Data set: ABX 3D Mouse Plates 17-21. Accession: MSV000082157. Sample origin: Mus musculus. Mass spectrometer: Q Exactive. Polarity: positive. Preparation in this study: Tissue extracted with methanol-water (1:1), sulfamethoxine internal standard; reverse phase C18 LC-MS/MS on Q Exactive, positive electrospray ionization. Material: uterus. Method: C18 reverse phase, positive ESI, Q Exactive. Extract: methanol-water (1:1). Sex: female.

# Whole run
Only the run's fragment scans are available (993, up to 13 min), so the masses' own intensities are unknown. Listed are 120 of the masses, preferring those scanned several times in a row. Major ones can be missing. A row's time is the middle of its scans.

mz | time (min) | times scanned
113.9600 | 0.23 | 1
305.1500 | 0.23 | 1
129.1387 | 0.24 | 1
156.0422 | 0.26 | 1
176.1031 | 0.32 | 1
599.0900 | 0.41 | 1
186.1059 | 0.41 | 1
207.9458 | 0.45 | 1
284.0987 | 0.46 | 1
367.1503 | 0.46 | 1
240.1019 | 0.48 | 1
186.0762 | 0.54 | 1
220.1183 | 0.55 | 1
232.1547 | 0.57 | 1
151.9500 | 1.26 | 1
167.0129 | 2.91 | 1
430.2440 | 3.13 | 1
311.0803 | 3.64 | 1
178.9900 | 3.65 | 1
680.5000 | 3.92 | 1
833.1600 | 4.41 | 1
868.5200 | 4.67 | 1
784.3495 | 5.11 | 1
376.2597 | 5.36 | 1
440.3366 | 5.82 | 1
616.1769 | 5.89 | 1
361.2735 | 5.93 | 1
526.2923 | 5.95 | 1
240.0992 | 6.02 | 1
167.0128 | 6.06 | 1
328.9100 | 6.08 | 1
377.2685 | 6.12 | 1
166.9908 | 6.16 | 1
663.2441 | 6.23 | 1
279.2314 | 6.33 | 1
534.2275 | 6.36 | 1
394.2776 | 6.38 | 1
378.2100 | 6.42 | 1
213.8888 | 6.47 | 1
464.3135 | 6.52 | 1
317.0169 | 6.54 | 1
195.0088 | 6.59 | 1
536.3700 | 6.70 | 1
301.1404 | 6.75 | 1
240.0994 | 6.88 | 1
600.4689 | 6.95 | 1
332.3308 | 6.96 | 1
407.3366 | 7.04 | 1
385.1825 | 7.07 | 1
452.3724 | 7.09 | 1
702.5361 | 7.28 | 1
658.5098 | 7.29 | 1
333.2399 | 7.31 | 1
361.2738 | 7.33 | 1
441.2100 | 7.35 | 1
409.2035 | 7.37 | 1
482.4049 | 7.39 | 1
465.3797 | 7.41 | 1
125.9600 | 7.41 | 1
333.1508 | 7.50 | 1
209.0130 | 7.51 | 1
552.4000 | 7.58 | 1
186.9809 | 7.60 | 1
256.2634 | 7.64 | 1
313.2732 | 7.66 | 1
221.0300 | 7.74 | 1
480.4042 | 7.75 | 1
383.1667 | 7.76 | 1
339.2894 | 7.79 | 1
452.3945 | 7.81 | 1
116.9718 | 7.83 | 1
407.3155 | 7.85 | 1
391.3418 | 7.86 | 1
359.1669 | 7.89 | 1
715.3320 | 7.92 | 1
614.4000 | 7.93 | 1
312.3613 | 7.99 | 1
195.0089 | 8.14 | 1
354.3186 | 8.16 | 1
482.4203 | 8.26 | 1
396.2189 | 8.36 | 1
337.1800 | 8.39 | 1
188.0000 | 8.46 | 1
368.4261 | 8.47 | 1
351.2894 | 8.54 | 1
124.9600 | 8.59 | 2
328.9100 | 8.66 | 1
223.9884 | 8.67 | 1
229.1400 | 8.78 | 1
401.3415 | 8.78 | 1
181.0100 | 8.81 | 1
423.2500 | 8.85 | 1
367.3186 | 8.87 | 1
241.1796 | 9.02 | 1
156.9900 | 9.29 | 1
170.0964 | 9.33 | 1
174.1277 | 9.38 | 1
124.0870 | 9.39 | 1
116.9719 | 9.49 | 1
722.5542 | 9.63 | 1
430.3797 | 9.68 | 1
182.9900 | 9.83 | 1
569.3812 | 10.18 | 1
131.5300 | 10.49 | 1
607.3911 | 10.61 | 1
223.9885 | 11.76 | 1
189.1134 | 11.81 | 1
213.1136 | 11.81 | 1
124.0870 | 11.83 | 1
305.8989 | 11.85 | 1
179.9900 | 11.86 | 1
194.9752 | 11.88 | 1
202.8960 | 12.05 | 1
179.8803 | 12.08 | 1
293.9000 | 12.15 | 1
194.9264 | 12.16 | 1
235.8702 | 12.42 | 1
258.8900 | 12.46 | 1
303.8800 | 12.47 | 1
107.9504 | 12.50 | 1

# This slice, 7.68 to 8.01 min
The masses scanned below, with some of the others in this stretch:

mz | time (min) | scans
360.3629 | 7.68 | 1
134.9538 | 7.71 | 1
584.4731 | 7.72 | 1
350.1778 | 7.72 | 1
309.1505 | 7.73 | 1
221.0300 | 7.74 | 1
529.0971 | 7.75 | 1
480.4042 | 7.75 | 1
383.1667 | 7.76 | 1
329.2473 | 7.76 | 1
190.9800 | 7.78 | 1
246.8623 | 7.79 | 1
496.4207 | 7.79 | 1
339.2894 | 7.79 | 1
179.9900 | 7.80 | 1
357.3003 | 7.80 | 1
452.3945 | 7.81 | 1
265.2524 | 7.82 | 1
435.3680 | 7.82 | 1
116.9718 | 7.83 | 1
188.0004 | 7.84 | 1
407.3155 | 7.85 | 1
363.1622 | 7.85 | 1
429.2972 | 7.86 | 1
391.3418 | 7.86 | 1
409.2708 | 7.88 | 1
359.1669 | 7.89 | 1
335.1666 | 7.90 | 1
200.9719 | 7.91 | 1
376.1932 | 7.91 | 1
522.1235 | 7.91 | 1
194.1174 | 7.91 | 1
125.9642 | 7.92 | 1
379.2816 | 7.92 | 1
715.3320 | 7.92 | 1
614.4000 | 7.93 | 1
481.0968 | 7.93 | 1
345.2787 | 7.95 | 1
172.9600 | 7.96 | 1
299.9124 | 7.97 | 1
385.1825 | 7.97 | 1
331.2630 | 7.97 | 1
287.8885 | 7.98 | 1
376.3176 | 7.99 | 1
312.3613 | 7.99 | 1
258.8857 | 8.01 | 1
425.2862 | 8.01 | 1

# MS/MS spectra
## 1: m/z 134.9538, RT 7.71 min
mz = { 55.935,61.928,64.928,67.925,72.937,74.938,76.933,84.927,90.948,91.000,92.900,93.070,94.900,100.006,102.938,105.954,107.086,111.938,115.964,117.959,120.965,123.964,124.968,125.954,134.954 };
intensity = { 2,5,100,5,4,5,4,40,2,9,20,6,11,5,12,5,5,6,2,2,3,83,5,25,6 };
Likely inorganic or metal-containing ion. (p = 0.80)

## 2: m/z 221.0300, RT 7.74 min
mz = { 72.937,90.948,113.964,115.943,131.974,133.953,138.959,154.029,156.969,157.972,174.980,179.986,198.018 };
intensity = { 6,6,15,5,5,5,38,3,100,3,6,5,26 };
Likely inorganic or metal-containing ion. (p = 0.80)

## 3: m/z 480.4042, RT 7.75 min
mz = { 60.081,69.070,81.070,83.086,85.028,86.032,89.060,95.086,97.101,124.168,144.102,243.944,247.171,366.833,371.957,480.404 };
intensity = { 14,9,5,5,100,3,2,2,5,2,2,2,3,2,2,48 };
Ion formula C29H54NO4+; adduct and structure open. (p = 0.98). Likely class: Fatty Acyls.
Assigned peaks:
480.404 C29H54NO4+ (precursor)
97.101 C7H13+
85.028 C4H5O2+
83.086 C6H11+
81.070 C6H9+
69.070 C5H9+
60.081 C3H10N+

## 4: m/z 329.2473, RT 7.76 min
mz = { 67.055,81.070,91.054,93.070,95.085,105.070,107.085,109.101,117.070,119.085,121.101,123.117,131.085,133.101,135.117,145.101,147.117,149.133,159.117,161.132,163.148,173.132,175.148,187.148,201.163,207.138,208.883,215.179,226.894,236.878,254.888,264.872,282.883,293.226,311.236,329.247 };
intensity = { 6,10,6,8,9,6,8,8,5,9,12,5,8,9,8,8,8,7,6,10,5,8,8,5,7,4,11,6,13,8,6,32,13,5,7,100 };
Ion formula C22H33O2+; adduct and structure open. (p = 1.00).
Assigned peaks:
329.247 C22H33O2+ (precursor)
311.236 C22H31O+ (H2O lost)
293.226 C22H29+ (2 H2O lost)
215.179 C16H23+
207.138 C13H19O2+
201.163 C15H21+
187.148 C14H19+
175.148 C13H19+
173.132 C13H17+
163.148 C12H19+
161.132 C12H17+
159.117 C12H15+
149.133 C11H17+
147.117 C11H15+
145.101 C11H13+
135.117 C10H15+
133.101 C10H13+
131.085 C10H11+
123.117 C9H15+
121.101 C9H13+
119.085 C9H11+
117.070 C9H9+
109.101 C8H13+
107.085 C8H11+
105.070 C8H9+
95.085 C7H11+
93.070 C7H9+
91.054 C7H7+
81.070 C6H9+
67.055 C5H7+

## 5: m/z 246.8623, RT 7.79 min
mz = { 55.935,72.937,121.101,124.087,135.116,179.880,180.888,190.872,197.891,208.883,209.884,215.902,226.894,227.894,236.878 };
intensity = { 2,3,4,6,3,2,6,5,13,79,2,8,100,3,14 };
Likely inorganic or metal-containing ion. (p = 0.80)

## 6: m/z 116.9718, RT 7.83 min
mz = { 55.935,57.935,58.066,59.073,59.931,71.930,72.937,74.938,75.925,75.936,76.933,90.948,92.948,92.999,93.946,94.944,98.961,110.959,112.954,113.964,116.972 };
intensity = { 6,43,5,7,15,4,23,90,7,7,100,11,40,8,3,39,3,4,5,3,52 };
Likely inorganic or metal-containing ion. (p = 0.80)

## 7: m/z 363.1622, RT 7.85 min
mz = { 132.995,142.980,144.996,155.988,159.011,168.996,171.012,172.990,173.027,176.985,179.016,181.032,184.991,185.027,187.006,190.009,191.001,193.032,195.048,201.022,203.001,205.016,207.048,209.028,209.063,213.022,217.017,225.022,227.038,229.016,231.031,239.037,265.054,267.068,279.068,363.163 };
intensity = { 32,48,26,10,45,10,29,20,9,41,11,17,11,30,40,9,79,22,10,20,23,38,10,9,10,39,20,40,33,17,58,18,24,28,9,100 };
Ranked ion formulas (unconfirmed): C20H25ClFN2O+, score 0.22.

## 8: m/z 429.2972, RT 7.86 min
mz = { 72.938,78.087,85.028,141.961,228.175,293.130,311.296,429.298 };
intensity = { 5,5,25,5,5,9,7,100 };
Ion formula C22H46KO5+; adduct and structure open. This ion alone may not settle the call.

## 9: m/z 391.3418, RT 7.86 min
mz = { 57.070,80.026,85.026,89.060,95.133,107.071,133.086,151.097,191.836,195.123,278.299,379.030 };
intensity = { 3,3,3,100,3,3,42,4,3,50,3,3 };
[M+H]+ of C22H46O5; probably 2-[2-[2-(2-tetradecoxyethoxy)ethoxy]ethoxy]ethanol, CCCCCCCCCCCCCCOCCOCCOCCOCCO or a near isomer. (p = 0.72). Likely class: Organooxygen compounds.
Assigned peaks:
195.123 C8H19O5+
151.097 C6H15O4+

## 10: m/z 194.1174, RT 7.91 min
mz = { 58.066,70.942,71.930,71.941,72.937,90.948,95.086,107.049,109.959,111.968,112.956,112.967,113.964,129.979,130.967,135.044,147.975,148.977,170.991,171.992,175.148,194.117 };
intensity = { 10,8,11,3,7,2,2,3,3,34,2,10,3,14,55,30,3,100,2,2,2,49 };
Ion formula probably C11H16NO2+. Much of the strong signal is not assigned to this ion.

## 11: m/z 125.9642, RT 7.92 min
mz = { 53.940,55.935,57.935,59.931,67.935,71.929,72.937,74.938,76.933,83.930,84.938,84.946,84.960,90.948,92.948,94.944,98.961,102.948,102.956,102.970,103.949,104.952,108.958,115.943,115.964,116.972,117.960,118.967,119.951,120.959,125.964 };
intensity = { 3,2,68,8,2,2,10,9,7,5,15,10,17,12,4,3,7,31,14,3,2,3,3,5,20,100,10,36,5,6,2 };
Likely inorganic or metal-containing ion. (p = 0.80)

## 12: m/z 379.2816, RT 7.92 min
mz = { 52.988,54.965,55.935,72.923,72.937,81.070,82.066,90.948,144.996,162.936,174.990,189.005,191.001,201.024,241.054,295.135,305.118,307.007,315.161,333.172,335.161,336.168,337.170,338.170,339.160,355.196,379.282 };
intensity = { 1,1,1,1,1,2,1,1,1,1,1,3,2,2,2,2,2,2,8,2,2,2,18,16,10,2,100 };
Ion formula C21H40NaO4+; adduct and structure open. This ion alone may not settle the call.

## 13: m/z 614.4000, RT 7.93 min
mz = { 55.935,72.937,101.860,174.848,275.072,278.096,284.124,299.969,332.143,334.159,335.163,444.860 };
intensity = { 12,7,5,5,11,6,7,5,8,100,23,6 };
Ranked ion formulas (unconfirmed): C29H61NO10P+, score 0.10.

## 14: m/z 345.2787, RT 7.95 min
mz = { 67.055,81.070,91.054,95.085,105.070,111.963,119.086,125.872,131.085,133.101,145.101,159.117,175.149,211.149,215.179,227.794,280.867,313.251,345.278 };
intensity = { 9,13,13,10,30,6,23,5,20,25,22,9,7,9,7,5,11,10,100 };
A weak lead: FA 22:4;O methyl ester, C23H38O3, [M+H-H2O]+. (p = 0.61).
Assigned peaks:
345.278 C23H37O2+ (precursor)
215.179 C16H23+
175.149 C13H19+
159.117 C12H15+
145.101 C11H13+
133.101 C10H13+
131.085 C10H11+
119.086 C9H11+
105.070 C8H9+
95.085 C7H11+
91.054 C7H7+
81.070 C6H9+
67.055 C5H7+

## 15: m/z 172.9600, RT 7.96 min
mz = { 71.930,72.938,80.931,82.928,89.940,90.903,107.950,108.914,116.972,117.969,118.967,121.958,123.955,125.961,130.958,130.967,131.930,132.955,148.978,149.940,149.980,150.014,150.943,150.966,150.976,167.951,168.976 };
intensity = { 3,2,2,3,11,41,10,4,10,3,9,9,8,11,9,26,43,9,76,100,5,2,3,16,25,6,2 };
Likely inorganic or metal-containing ion. (p = 0.80)

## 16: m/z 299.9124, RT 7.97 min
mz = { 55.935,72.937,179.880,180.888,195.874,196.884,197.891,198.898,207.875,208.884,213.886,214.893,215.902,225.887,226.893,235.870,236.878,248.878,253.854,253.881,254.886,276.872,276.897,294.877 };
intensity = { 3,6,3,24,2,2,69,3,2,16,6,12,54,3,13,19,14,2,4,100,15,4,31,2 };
Likely inorganic or metal-containing ion. (p = 0.80)

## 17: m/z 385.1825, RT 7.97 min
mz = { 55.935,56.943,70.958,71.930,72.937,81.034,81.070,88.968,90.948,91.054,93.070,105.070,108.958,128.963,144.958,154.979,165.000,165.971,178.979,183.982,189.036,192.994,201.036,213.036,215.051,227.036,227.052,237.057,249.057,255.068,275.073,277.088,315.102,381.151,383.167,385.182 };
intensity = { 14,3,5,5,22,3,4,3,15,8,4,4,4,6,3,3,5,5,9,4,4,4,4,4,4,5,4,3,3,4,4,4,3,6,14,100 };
Reads as iron adduct ion (FeC14H37N2O4S+). (p = 0.53)

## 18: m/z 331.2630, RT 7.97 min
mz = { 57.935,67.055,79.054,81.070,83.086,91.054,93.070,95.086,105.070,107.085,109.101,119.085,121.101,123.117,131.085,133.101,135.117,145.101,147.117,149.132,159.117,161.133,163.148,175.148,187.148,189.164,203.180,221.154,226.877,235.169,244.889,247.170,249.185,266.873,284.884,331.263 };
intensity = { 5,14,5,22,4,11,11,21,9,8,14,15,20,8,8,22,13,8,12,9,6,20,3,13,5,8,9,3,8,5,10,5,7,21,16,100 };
A weak lead: FA 22:4;O, C22H36O3, [M+H-H2O]+. (p = 0.82).
Assigned peaks:
331.263 C22H35O2+ (precursor)
249.185 C16H25O2+ (C6H10 lost)
247.170 C16H23O2+ (C6H12 lost)
235.169 C15H23O2+ (C7H12 lost)
221.154 C14H21O2+
203.180 C15H23+
189.164 C14H21+
187.148 C14H19+
175.148 C13H19+
163.148 C12H19+
161.133 C12H17+
159.117 C12H15+
149.132 C11H17+
147.117 C11H15+
145.101 C11H13+
135.117 C10H15+
133.101 C10H13+
131.085 C10H11+
123.117 C9H15+
121.101 C9H13+
119.085 C9H11+
109.101 C8H13+
107.085 C8H11+
105.070 C8H9+
95.086 C7H11+
93.070 C7H9+
91.054 C7H7+
83.086 C6H11+
81.070 C6H9+
79.054 C6H7+
67.055 C5H7+

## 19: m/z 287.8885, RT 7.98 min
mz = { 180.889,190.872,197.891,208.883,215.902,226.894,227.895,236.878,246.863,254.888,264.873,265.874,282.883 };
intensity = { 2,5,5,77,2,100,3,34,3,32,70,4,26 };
Likely inorganic or metal-containing ion. (p = 0.80)

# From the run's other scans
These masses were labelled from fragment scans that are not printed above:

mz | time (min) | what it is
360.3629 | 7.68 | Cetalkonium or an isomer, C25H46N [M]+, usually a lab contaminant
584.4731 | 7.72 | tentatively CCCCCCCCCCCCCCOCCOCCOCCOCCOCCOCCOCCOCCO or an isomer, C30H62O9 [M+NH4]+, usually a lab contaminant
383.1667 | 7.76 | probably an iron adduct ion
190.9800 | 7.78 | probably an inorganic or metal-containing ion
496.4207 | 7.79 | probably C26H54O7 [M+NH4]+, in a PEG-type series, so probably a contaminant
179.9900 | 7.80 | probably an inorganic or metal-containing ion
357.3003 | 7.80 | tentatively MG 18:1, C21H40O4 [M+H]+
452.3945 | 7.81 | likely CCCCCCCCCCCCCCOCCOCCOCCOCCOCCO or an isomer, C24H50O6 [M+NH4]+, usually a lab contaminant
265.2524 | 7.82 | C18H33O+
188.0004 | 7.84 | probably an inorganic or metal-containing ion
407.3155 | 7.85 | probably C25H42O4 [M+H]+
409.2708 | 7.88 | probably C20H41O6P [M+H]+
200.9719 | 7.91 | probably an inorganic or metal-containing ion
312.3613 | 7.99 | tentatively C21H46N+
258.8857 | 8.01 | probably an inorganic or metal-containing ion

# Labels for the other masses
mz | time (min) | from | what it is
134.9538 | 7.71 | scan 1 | probably an inorganic or metal-containing ion
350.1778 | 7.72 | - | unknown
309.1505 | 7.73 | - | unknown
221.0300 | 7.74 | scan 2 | probably an inorganic or metal-containing ion
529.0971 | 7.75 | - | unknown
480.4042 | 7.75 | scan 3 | C29H54NO4+
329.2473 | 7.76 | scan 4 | C22H33O2+
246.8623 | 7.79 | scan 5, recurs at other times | probably an inorganic or metal-containing ion (perhaps background, or a peak's tail)
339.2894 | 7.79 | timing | probably [M+H-H2O]+ of the molecule that gives 357.3003 (tentatively MG 18:1)
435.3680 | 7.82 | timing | probably [M+H]+ of the molecule that gives 452.3945 (likely CCCCCCCCCCCCCCOCCOCCOCCOCCOCCO or an isomer), usually a lab contaminant
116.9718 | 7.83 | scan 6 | probably an inorganic or metal-containing ion
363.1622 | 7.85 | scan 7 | unknown
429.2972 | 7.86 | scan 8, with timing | probably [M+K]+ of the molecule that gives 391.3418 (C22H46O5), usually a lab contaminant
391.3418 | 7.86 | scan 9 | likely 2-[2-[2-(2-tetradecoxyethoxy)ethoxy]ethoxy]ethanol or an isomer, C22H46O5 [M+H]+, usually a lab contaminant
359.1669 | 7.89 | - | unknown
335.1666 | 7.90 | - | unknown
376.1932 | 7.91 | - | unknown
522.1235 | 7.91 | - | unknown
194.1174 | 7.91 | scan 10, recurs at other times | tentatively C11H16NO2+ (the spectrum may be mixed) (perhaps background, or a peak's tail)
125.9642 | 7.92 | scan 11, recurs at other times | probably an inorganic or metal-containing ion (perhaps background, or a peak's tail)
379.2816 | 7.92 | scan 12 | probably C21H40NaO4+
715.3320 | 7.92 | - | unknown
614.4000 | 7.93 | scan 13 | unknown
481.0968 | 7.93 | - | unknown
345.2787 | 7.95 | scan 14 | tentatively FA 22:4;O methyl ester, C23H38O3 [M+H-H2O]+
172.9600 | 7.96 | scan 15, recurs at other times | probably an inorganic or metal-containing ion (perhaps background, or a peak's tail)
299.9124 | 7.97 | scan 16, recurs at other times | probably an inorganic or metal-containing ion (perhaps background, or a peak's tail)
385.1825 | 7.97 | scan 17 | probably an iron adduct ion
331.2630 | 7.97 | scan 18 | tentatively FA 22:4;O, C22H36O3 [M+H-H2O]+
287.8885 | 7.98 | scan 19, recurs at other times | probably an inorganic or metal-containing ion (perhaps background, or a peak's tail)
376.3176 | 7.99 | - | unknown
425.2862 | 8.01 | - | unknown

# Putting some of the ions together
- At 7.80 min, 2 masses probably come from one molecule, tentatively MG 18:1 (C21H40O4): 357.3003 [M+H]+ and 339.2894 [M+H-H2O]+.
- At 7.81 min, 2 masses probably come from one molecule, likely CCCCCCCCCCCCCCOCCOCCOCCOCCOCCO or an isomer (C24H50O6), usually a lab contaminant: 452.3945 [M+NH4]+ and 435.3680 [M+H]+.
- At 7.86 min, 2 masses probably come from one molecule, likely 2-[2-[2-(2-tetradecoxyethoxy)ethoxy]ethoxy]ethanol or an isomer (C22H46O5), usually a lab contaminant: 391.3418 [M+H]+ and 429.2972 [M+K]+.